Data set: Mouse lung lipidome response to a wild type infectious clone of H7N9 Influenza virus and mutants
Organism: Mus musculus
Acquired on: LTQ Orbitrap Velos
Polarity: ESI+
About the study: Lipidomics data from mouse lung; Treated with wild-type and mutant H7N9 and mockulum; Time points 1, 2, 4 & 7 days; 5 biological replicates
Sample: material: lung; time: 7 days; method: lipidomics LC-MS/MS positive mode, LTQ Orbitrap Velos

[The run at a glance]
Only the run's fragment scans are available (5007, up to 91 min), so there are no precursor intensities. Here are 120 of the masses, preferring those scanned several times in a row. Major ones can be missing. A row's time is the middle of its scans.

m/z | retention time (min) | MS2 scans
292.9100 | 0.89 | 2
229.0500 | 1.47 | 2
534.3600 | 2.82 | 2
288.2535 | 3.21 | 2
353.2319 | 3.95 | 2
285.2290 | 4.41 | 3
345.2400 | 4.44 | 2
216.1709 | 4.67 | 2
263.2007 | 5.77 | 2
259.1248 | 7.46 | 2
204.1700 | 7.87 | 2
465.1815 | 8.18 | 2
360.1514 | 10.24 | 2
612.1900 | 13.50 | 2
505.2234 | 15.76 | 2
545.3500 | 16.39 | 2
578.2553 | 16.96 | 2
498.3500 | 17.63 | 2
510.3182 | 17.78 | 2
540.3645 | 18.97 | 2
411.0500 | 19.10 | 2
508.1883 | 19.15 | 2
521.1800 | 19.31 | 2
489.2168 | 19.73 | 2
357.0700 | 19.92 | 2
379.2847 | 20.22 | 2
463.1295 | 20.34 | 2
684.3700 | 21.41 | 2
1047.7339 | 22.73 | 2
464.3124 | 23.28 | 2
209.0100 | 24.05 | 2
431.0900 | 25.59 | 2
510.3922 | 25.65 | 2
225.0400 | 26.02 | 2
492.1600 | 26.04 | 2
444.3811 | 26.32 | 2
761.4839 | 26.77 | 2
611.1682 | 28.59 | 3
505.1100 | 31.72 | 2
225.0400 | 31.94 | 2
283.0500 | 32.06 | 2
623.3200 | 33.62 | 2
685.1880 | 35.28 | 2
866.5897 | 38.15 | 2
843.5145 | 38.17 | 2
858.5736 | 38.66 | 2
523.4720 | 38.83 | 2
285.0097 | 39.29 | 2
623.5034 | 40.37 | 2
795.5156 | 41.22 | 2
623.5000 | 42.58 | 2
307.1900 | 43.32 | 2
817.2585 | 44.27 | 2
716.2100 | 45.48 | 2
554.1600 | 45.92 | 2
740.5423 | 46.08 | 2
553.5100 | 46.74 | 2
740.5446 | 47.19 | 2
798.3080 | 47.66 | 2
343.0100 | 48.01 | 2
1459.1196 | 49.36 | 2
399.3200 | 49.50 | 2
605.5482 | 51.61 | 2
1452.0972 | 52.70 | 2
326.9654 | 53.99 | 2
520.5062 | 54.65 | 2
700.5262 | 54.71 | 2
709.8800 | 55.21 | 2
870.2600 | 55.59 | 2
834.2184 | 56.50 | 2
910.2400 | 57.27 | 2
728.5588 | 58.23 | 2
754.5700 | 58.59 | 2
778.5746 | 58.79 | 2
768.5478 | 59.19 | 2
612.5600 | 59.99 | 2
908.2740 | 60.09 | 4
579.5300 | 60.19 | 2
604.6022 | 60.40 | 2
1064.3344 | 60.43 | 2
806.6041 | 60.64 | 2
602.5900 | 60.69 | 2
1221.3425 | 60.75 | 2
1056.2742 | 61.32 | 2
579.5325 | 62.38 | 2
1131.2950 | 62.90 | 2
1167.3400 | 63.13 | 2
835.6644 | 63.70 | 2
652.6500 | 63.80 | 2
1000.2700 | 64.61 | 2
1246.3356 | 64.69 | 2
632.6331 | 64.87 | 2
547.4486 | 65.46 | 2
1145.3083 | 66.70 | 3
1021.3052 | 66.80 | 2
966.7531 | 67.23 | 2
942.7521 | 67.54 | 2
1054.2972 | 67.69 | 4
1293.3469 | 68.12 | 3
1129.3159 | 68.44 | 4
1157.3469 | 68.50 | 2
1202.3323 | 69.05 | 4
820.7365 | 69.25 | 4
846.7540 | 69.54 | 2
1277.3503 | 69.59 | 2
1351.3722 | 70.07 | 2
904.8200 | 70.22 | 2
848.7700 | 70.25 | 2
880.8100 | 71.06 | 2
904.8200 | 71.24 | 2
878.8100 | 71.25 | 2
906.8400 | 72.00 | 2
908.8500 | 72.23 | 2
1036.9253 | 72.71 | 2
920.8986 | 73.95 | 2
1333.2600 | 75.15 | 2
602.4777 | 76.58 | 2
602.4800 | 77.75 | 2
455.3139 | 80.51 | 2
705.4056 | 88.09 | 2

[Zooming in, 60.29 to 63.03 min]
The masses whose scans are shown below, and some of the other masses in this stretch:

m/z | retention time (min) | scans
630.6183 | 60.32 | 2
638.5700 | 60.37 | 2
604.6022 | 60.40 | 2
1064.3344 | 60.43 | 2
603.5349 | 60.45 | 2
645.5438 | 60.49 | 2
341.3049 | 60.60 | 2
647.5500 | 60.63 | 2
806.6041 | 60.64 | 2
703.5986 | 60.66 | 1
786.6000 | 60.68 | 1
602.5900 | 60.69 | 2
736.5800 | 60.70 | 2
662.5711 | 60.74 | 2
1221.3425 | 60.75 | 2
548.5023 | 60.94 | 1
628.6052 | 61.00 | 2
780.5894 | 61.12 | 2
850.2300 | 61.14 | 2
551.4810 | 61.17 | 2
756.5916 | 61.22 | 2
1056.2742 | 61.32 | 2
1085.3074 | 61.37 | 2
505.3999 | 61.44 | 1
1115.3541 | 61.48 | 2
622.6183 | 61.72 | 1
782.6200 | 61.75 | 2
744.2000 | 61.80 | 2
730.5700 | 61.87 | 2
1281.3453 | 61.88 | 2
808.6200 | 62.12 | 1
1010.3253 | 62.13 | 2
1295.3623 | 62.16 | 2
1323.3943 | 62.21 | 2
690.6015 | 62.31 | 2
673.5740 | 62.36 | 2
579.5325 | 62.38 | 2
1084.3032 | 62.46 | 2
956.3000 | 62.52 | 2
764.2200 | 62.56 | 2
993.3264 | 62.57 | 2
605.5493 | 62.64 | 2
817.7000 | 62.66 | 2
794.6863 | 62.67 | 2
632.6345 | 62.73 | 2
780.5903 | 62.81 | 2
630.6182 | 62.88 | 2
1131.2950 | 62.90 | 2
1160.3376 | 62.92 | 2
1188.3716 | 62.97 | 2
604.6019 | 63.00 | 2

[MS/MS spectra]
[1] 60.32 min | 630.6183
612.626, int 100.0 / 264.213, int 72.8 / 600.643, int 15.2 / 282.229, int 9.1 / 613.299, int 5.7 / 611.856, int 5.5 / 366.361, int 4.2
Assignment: Composition C42H80NO2+; not identified further. This scan alone may not settle the call. Some main peaks are unassigned, so the spectrum may be mixed.

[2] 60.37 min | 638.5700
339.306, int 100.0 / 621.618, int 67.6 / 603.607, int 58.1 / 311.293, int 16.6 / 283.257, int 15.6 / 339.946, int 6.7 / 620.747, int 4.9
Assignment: Tentative composition C39H76NO5+. This scan alone may not settle the call. Some main peaks are unassigned, so the spectrum may be mixed.

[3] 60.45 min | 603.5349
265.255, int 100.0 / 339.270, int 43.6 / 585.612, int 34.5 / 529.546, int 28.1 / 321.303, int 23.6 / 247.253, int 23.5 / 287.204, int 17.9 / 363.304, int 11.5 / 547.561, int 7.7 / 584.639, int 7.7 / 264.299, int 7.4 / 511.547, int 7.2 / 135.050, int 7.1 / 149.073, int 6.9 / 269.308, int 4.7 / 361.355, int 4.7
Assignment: Tentative composition C39H71O4+.

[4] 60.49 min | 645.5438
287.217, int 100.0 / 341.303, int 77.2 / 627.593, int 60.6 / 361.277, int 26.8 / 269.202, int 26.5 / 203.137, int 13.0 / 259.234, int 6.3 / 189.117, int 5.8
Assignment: Tentative composition C41H73O5+.

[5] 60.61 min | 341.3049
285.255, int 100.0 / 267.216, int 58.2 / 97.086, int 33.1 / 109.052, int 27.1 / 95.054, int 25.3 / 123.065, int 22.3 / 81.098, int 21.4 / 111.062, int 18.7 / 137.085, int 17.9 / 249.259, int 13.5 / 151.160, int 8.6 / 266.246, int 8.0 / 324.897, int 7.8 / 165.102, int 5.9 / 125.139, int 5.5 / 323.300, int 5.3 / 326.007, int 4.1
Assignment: Tentative composition C21H41O3+. Some main peaks are unassigned, so the spectrum may be mixed.

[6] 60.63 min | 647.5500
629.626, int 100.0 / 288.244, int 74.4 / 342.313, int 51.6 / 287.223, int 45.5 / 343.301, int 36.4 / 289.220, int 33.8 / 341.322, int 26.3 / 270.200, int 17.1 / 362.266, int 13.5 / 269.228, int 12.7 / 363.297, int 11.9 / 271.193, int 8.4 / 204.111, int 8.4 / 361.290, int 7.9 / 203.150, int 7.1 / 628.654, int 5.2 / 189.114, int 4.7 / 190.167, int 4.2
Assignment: Tentative composition C41H73O5+. The selected precursor is its M+2 isotope peak. Estimated probability 0.59.

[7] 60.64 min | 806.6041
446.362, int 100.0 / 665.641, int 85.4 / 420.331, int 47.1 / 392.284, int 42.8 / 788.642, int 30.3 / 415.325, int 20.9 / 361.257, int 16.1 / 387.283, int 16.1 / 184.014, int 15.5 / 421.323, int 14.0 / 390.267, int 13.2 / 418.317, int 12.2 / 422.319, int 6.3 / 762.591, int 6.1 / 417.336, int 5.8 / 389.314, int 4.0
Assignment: Tentative composition C47H85NO7P+. Estimated probability 0.65.
Peak formulas, by exact mass:
446.362 C28H48NO3+
417.336 C27H45O3+
415.325 C30H41N+•

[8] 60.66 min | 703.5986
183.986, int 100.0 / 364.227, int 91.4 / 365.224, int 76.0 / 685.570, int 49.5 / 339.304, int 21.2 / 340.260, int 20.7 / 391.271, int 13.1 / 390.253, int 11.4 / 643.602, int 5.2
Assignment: Tentative composition C43H79N2O5+. Another ion of the same compound would help confirm this.

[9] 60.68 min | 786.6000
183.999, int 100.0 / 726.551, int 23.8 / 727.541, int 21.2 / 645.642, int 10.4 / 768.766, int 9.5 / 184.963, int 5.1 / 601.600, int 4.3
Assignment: Tentative composition C44H85NO8P+.

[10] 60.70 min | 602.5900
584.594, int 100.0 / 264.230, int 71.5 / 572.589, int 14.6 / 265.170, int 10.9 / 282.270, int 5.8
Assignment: Composition C40H76NO2+; not identified further. This scan alone may not settle the call. Some main peaks are unassigned, so the spectrum may be mixed.

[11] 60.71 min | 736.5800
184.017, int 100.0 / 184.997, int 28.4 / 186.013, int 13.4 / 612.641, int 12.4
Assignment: Tentative composition C40H83NO8P+. This scan alone may not settle the call.

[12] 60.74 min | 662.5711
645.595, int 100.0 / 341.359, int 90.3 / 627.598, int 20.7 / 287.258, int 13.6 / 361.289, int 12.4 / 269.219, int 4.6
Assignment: Tentative composition C41H76NO5+. This scan alone may not settle the call. Some main peaks are unassigned, so the spectrum may be mixed.

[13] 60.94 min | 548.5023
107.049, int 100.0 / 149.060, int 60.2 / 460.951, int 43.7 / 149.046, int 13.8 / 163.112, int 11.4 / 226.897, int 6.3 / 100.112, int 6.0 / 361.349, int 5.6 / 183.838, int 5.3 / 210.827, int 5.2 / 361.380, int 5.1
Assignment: Tentatively Irganox 1076, CCCCCCCCCCCCCCCCCCOC(=O)CCc1cc(C(C)(C)C)c(O)c(C(C)(C)C)c1 or a related isomer (C35H62O3, [M+NH4]+). Estimated probability 0.67. Likely class: Fatty Acyls.
Peak formulas, by exact mass:
163.112 C11H15O+
149.060 C9H9O2+
107.049 C7H7O+

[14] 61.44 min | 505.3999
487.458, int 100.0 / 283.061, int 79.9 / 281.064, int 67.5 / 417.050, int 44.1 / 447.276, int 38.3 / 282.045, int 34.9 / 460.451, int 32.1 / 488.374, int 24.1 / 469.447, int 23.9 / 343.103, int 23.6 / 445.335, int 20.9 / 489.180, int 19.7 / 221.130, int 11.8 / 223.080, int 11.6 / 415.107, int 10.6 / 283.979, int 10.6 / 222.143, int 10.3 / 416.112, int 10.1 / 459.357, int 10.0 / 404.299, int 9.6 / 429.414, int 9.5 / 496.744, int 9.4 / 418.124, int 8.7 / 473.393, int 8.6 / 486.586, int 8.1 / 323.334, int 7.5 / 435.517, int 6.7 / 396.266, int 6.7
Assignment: Reads as siloxane background ion. This scan alone may not settle the call. Estimated probability 0.93.

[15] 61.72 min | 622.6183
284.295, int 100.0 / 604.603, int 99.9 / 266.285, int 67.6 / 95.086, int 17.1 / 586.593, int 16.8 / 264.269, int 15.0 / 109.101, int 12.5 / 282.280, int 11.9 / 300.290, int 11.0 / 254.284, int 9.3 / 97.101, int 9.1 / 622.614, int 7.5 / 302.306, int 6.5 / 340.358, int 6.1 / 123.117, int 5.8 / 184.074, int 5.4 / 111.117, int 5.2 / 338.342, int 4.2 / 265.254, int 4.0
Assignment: Small ions: 123.117 C9H15+, 111.117 C8H15+, 109.101 C8H13+, 97.101 C7H13+, 95.086 C7H11+.

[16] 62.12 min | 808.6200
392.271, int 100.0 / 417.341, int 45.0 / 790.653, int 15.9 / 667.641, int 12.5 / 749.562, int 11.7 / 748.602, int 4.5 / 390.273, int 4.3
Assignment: Tentative composition C47H87NO7P+. Estimated probability 0.74.
Peak formulas, by exact mass:
748.602 C45H83NO5P+ (C2H4O2 lost)
667.641 C46H83O2+
417.341 C30H43N+•

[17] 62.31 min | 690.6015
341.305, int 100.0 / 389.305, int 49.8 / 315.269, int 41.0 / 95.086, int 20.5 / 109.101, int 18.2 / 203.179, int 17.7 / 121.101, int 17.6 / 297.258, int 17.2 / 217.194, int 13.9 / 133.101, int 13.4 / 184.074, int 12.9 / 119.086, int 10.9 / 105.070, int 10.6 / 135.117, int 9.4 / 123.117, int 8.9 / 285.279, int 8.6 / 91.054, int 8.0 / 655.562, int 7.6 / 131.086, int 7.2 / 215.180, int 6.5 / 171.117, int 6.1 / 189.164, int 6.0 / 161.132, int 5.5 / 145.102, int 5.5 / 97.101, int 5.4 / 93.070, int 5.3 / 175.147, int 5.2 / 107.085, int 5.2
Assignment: diacylglycerol; DG 18:0_22:4; C43H76O5; [M+NH4]+.
Peak formulas, by exact mass:
389.305 C25H41O3+
341.305 C21H41O3+
315.269 C22H35O+
297.258 C22H33+
285.279 C18H37O2+
217.194 C16H25+
215.180 C16H23+
203.179 C15H23+
189.164 C14H21+
175.147 C13H19+
171.117 C13H15+
161.132 C12H17+
145.102 C11H13+
135.117 C10H15+
133.101 C10H13+
131.086 C10H11+
123.117 C9H15+
121.101 C9H13+
119.086 C9H11+
109.101 C8H13+
107.085 C8H11+
105.070 C8H9+
97.101 C7H13+
95.086 C7H11+
93.070 C7H9+
91.054 C7H7+

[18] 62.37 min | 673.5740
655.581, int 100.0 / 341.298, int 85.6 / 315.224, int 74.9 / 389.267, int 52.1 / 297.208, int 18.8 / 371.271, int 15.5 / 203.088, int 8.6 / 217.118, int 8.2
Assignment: Comes out with scan 17, and together they fit one molecule, C43H76O5, as [M+NH4]+ there and [M+H]+ here. So this ion is probably C43H77O5+.

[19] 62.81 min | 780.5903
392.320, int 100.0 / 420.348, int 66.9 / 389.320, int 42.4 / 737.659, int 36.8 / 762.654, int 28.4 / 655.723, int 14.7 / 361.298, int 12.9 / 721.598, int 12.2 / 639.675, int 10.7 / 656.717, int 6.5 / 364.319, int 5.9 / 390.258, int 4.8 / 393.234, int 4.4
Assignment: Tentative composition C45H83NO7P+.
Peak formulas, by exact mass:
420.348 C26H46NO3+
361.298 C23H39NO2+•

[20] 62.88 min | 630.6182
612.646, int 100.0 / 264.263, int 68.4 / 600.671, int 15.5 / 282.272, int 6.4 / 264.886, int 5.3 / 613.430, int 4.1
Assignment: Composition C42H80NO2+; not identified further. This scan alone may not settle the call. Some main peaks are unassigned, so the spectrum may be mixed.

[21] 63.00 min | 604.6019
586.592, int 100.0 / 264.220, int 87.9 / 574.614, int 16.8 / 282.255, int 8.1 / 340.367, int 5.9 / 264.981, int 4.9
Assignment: Tentative composition C40H78NO2+. Some main peaks are unassigned, so the spectrum may be mixed.

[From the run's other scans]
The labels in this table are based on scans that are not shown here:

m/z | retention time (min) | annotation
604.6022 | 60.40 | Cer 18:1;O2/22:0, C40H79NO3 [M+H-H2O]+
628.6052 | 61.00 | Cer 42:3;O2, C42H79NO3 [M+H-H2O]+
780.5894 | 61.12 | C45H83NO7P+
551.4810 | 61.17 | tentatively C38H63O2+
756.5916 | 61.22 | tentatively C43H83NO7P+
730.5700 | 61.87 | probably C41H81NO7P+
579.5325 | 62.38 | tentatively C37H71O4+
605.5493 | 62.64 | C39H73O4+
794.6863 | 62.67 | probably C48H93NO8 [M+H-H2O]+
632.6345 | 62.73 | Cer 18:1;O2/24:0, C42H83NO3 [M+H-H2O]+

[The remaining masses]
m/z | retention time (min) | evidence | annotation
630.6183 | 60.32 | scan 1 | probably C42H80NO2+ (the spectrum may be mixed)
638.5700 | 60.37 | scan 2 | tentatively C39H76NO5+ (the spectrum may be mixed)
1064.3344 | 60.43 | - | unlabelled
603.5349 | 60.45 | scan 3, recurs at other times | tentatively C39H71O4+ (perhaps background, or a peak's tail)
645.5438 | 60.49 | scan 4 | tentatively C41H73O5+
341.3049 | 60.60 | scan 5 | tentatively C21H41O3+ (the spectrum may be mixed)
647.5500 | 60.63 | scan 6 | perhaps an isotope peak of C41H73O5+
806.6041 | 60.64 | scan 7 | tentatively C47H85NO7P+
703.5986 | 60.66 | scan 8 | tentatively C43H79N2O5+
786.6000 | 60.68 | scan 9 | tentatively C44H85NO8P+
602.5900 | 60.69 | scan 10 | probably C40H76NO2+ (the spectrum may be mixed)
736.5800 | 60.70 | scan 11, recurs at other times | tentatively C40H83NO8P+ (perhaps background, or a peak's tail)
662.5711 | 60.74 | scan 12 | tentatively C41H76NO5+ (the spectrum may be mixed)
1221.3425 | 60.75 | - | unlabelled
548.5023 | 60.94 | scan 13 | tentatively Irganox 1076 or an isomer, C35H62O3 [M+NH4]+, usually a lab contaminant
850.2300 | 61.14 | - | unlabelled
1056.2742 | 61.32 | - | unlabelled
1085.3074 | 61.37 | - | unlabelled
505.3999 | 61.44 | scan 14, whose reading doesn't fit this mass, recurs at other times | unlabelled (perhaps background, or a peak's tail)
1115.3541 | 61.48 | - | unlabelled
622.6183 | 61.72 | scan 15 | unlabelled
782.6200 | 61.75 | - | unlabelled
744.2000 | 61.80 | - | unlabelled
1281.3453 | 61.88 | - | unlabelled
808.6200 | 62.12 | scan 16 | tentatively C47H87NO7P+
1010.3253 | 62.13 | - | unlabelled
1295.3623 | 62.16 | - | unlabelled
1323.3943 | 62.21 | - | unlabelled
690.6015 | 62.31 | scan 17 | DG 18:0_22:4, C43H76O5 [M+NH4]+
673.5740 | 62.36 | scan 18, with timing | probably [M+H]+ of the molecule that gives 690.6015 (DG 18:0_22:4)
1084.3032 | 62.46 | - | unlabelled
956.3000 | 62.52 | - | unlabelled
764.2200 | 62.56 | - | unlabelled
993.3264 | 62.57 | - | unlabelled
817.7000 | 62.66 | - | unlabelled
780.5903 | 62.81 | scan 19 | tentatively C45H83NO7P+
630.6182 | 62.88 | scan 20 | probably C42H80NO2+ (the spectrum may be mixed)
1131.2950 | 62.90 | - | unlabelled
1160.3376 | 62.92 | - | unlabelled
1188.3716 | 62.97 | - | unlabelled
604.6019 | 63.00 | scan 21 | tentatively C40H78NO2+ (the spectrum may be mixed)

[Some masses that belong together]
- At 62.31 min, 2 masses probably come from one molecule, DG 18:0_22:4 (C43H76O5): 690.6015 [M+NH4]+ and 673.5740 [M+H]+.